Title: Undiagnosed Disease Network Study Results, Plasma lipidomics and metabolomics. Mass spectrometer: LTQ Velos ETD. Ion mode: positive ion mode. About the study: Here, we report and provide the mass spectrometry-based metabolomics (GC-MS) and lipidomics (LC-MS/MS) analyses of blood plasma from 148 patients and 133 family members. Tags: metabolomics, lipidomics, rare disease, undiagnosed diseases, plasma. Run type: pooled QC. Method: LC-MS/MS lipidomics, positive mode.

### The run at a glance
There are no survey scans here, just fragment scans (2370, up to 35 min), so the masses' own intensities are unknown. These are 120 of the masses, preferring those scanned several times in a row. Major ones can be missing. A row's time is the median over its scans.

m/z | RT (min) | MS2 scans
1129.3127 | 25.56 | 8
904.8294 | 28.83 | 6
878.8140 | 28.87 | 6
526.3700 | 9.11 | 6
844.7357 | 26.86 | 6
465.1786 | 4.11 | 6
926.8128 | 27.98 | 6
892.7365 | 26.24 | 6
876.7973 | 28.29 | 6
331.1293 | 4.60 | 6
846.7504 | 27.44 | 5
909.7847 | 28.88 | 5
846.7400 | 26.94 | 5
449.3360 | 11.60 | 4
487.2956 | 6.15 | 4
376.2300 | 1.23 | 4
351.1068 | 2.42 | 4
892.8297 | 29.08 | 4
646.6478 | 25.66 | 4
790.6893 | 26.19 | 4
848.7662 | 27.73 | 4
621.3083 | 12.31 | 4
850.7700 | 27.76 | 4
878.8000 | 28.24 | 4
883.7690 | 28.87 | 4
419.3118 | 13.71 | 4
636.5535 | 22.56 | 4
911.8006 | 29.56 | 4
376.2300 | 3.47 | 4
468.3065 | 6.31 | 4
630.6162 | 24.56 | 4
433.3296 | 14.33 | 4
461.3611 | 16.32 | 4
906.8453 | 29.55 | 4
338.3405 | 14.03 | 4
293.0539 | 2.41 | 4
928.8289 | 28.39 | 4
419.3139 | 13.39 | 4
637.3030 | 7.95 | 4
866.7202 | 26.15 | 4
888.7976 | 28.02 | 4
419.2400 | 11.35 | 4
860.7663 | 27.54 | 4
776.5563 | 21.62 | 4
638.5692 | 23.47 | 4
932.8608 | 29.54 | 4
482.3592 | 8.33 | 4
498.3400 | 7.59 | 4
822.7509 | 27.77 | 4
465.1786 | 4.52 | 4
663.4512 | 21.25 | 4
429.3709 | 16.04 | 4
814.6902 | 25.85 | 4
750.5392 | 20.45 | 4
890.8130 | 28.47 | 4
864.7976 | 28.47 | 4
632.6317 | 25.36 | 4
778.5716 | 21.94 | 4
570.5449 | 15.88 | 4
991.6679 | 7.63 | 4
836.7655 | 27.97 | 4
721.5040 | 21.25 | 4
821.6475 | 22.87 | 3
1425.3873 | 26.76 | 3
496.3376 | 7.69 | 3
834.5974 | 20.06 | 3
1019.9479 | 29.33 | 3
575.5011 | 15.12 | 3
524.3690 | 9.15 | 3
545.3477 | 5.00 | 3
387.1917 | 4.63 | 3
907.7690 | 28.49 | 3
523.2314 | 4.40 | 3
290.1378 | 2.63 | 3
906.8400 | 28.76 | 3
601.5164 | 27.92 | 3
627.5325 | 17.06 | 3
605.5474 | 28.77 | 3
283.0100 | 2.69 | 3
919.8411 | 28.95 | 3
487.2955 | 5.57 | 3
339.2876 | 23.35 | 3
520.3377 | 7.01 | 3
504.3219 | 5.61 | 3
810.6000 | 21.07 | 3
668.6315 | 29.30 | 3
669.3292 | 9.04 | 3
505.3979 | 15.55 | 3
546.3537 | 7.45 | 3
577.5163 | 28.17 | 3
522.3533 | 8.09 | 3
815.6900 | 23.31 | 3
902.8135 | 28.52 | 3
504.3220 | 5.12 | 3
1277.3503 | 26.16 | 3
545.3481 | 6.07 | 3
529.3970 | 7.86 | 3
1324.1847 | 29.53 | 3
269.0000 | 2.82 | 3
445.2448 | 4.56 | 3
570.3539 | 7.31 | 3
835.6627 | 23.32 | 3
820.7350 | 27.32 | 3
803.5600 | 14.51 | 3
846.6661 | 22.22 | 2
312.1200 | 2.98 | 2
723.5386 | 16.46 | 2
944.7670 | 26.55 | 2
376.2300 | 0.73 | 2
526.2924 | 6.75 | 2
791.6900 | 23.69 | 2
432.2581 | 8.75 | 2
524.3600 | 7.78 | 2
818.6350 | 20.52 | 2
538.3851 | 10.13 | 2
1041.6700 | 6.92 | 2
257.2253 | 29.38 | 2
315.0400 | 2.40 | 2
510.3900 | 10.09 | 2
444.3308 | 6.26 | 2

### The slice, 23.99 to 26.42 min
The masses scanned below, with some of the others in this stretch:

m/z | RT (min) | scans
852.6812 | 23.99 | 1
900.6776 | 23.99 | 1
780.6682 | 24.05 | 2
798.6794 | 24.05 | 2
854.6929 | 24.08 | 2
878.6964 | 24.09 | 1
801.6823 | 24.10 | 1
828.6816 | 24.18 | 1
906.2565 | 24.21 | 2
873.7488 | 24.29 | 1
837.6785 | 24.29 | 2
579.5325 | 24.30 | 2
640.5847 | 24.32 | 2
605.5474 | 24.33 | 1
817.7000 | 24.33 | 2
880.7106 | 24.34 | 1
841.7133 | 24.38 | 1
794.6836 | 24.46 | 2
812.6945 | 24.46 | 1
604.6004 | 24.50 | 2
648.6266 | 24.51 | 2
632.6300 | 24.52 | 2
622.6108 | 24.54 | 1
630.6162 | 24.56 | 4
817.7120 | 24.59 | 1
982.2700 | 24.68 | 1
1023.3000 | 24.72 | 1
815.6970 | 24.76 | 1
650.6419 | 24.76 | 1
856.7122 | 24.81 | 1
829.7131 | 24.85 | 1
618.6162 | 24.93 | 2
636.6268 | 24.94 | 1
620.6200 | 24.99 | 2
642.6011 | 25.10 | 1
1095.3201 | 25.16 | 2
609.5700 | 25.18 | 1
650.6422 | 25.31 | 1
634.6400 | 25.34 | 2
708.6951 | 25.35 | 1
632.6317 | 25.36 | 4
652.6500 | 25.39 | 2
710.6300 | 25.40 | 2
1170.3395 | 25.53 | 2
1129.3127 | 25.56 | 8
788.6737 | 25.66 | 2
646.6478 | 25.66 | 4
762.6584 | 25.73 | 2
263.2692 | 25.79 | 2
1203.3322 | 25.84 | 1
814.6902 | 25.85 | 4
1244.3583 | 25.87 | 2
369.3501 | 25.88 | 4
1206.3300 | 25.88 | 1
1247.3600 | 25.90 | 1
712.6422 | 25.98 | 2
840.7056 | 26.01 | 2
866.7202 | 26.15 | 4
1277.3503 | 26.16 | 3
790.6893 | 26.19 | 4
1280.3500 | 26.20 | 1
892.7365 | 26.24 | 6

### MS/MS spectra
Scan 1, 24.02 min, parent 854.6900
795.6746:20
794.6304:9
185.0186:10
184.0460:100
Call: Ion formula probably C50H95NO7P+. The selected precursor is its M+2 isotope peak.

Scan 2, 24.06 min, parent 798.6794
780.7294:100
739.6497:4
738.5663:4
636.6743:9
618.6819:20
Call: Ion formula C47H92NO8+; adduct and structure open. This scan alone may not settle the call. Much of the strong signal is not assigned to this ion.

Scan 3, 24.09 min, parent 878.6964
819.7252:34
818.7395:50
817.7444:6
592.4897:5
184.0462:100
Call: Ion formula probably C52H97NO7P+. This scan alone may not settle the call.

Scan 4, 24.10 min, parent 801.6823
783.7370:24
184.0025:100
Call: Ion formula probably C46H94N2O6P+. This scan alone may not settle the call.

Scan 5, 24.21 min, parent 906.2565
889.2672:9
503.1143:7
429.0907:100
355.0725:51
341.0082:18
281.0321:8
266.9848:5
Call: Likely siloxane background ion. This scan alone may not settle the call. Confidence 0.93.

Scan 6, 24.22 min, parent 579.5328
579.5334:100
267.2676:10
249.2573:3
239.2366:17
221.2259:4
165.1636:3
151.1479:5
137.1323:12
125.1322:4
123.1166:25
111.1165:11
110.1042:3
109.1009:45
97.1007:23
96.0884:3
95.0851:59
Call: Ion formula probably C37H71O4+.
Assigned peaks:
95.0851 = C7H11+
97.1007 = C7H13+
109.1009 = C8H13+
111.1165 = C8H15+
123.1166 = C9H15+
125.1322 = C9H17+
137.1323 = C10H17+
151.1479 = C11H19+
165.1636 = C12H21+
221.2259 = C16H29+
239.2366 = C16H31O+
249.2573 = C18H33+
267.2676 = C18H35O+
579.5334 = C37H71O4+ precursor

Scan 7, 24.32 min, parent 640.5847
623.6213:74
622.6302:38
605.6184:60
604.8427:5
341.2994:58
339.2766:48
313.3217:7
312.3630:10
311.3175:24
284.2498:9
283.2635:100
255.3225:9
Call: Ion formula probably C39H78NO5+.

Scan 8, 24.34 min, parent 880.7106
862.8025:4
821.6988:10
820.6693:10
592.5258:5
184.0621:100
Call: Ion formula probably C52H99NO7P+. This scan alone may not settle the call.

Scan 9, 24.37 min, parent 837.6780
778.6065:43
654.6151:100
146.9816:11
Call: Likely the lipid SM 42:1;O2 (C47H95N2O6P, [M+Na]+). Confidence 0.83.
Assigned peaks:
146.9816 = C2H5NaO4P+
778.6065 = C44H86NNaO6P+

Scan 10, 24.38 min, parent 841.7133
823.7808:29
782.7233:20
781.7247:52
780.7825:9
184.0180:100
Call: Ion formula probably C49H98N2O6P+. This scan alone may not settle the call.

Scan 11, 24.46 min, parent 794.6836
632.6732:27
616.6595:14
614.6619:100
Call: Ion formula probably C48H92NO7+. This scan alone may not settle the call.

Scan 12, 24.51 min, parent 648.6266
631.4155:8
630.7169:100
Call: Ion formula probably C42H82NO3+. Another ion of the same compound would help confirm this. Much of the strong signal is not assigned to this ion.

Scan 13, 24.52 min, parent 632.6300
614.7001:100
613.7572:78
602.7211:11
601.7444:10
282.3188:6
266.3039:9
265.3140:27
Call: Likely inorganic or metal-containing ion. Confidence 0.80.

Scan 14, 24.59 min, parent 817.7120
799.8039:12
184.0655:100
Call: Ion formula probably C47H98N2O6P+. This scan alone may not settle the call.

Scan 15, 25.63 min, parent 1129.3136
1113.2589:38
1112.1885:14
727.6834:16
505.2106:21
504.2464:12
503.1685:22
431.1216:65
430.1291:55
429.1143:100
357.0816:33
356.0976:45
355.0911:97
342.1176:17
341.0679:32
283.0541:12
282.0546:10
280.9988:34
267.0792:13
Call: Likely siloxane background ion. This scan alone may not settle the call. Confidence 0.93.

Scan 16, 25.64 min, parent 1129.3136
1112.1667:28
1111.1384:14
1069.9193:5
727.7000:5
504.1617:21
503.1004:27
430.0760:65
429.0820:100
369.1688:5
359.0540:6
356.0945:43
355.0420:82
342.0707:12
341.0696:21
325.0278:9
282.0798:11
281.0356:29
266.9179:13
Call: Likely siloxane background ion. This scan alone may not settle the call. Confidence 0.93.

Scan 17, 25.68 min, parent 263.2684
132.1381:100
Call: Ion formula probably C14H35N2O2+. Confidence 0.74.
Assigned peaks:
132.1381 = C7H18NO+

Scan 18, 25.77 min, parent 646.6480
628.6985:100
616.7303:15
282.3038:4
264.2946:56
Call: Ion formula C43H84NO2+; adduct and structure open. This scan alone may not settle the call. Much of the strong signal is not assigned to this ion.

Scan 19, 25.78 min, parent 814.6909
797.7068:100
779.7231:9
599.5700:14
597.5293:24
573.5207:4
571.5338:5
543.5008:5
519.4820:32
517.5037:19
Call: Ion formula probably C51H92NO6+. This scan alone may not settle the call. Much of the strong signal is not assigned to this ion.

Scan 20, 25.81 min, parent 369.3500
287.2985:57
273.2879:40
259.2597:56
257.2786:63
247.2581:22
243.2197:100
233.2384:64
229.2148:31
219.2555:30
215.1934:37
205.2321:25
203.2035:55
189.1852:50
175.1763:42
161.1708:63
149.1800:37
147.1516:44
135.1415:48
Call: Ion formula C27H45+; adduct and structure open. This scan alone may not settle the call. Much of the strong signal is not assigned to this ion.

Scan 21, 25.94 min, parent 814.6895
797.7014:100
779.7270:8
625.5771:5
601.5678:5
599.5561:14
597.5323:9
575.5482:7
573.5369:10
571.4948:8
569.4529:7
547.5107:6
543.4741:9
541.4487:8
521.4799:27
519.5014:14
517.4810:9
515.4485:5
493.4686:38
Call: Ion formula probably C51H92NO6+.

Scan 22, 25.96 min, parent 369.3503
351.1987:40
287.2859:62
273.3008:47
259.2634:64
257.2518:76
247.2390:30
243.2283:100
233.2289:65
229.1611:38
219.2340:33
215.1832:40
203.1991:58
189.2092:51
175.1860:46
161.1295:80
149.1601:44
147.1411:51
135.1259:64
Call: Ion formula C27H45+; adduct and structure open. This scan alone may not settle the call. Much of the strong signal is not assigned to this ion.

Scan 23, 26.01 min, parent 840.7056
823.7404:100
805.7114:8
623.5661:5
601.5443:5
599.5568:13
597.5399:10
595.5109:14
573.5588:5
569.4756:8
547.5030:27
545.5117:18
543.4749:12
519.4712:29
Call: Ion formula probably C53H94NO6+. Much of the strong signal is not assigned to this ion.

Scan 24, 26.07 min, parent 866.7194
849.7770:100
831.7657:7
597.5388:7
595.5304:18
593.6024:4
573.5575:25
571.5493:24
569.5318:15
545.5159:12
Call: Ion formula probably C55H96NO6+. Much of the strong signal is not assigned to this ion.

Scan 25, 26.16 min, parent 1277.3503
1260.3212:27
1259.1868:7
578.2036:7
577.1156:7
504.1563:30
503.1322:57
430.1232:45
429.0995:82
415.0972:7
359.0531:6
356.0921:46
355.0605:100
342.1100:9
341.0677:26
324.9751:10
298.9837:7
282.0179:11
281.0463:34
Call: Likely siloxane background ion. This scan alone may not settle the call. Confidence 0.93.

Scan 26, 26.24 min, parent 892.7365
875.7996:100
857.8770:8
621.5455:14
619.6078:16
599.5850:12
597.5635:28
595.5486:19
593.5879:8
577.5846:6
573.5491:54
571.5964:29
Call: Ion formula probably C57H98NO6+.

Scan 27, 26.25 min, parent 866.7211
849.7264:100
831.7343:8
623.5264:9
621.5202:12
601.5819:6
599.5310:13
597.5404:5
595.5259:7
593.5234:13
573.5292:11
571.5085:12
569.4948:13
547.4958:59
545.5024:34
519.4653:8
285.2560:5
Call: Ion formula probably C55H96NO6+.

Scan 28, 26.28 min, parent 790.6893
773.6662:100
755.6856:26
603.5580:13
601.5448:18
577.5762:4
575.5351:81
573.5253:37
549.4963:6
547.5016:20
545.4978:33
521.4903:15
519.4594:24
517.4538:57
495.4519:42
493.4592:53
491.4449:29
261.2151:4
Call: Ion formula C49H92NO6+; adduct and structure open.

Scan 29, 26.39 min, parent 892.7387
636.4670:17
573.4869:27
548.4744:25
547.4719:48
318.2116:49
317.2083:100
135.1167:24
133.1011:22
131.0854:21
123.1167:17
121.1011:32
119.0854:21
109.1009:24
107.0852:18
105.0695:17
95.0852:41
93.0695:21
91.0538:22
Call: Ion formula C57H98NO6+; adduct and structure open. Confidence 1.00.
Assigned peaks:
91.0538 = C7H7+
93.0695 = C7H9+
95.0852 = C7H11+
105.0695 = C8H9+
107.0852 = C8H11+
109.1009 = C8H13+
119.0854 = C9H11+
121.1011 = C9H13+
123.1167 = C9H15+
131.0854 = C10H11+
133.1011 = C10H13+
135.1167 = C10H15+
547.4719 = C35H63O4+
573.4869 = C37H65O4+

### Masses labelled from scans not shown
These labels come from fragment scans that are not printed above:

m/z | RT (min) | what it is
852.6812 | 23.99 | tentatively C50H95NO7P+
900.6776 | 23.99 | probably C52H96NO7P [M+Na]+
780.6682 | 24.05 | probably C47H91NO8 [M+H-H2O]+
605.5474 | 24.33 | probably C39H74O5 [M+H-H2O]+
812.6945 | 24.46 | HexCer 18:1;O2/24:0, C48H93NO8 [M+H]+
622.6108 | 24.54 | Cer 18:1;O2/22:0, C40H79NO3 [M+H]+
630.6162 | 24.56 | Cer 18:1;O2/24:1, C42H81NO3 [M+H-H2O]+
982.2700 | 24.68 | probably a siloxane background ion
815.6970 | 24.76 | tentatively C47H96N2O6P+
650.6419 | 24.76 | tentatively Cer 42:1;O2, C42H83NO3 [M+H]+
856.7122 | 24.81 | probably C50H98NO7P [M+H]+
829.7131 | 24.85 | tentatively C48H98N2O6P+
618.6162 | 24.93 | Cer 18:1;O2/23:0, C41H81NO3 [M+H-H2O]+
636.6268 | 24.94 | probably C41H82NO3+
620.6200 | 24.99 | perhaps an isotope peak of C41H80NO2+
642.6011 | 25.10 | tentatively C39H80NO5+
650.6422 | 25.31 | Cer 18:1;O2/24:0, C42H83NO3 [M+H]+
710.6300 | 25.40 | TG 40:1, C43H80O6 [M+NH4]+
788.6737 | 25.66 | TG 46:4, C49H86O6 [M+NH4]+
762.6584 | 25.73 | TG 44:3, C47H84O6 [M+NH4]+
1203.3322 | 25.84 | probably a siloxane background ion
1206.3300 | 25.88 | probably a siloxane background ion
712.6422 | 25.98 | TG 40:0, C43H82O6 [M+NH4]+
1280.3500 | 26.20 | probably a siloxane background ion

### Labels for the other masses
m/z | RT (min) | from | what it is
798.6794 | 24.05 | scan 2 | probably C47H92NO8+ (the spectrum may be mixed)
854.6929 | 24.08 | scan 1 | perhaps an isotope peak of C50H95NO7P+
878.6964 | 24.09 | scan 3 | tentatively C52H97NO7P+
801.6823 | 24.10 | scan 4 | tentatively C46H94N2O6P+
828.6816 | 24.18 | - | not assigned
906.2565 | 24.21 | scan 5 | probably a siloxane background ion
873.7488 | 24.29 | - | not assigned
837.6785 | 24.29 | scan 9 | likely SM 42:1;O2, C47H95N2O6P [M+Na]+
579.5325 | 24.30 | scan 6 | tentatively C37H71O4+
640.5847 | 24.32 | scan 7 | tentatively C39H78NO5+
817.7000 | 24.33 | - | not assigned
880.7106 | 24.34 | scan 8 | tentatively C52H99NO7P+
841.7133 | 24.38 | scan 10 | tentatively C49H98N2O6P+
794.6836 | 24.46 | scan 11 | tentatively C48H92NO7+
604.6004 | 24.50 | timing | probably [M+H-H2O]+ of the molecule that gives 622.6108 (Cer 18:1;O2/22:0)
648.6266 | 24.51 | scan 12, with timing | probably [M+H]+ of the molecule that gives 630.6162 (Cer 18:1;O2/24:1)
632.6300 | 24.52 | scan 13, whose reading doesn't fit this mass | not assigned
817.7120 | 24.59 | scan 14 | tentatively C47H98N2O6P+
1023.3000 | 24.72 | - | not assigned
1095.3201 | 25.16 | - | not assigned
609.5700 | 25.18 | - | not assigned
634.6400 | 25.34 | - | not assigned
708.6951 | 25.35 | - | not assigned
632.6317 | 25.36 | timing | probably [M+H-H2O]+ of the molecule that gives 650.6422 (Cer 18:1;O2/24:0)
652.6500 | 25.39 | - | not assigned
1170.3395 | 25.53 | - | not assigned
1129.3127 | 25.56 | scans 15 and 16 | probably a siloxane background ion
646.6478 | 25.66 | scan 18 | probably C43H84NO2+ (the spectrum may be mixed)
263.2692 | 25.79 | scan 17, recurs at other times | tentatively C14H35N2O2+ (perhaps background, or a peak's tail)
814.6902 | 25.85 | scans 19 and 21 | tentatively C51H92NO6+ (the spectrum may be mixed)
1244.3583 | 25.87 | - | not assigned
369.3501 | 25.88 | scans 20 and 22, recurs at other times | probably C27H45+ (the spectrum may be mixed) (perhaps background, or a peak's tail)
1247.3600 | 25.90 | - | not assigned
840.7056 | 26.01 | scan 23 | tentatively C53H94NO6+ (the spectrum may be mixed)
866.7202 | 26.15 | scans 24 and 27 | tentatively C55H96NO6+ (the spectrum may be mixed)
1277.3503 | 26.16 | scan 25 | probably a siloxane background ion
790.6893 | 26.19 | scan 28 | probably C49H92NO6+
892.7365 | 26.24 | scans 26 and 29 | tentatively C57H98NO6+

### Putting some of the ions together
- At 24.54 min, 2 masses probably come from one molecule, Cer 18:1;O2/22:0 (C40H79NO3): 622.6108 [M+H]+ and 604.6004 [M+H-H2O]+.
- At 24.56 min, 2 masses probably come from one molecule, Cer 18:1;O2/24:1 (C42H81NO3): 630.6162 [M+H-H2O]+ and 648.6266 [M+H]+.
- At 25.31 min, 2 masses probably come from one molecule, Cer 18:1;O2/24:0 (C42H83NO3): 650.6422 [M+H]+ and 632.6317 [M+H-H2O]+.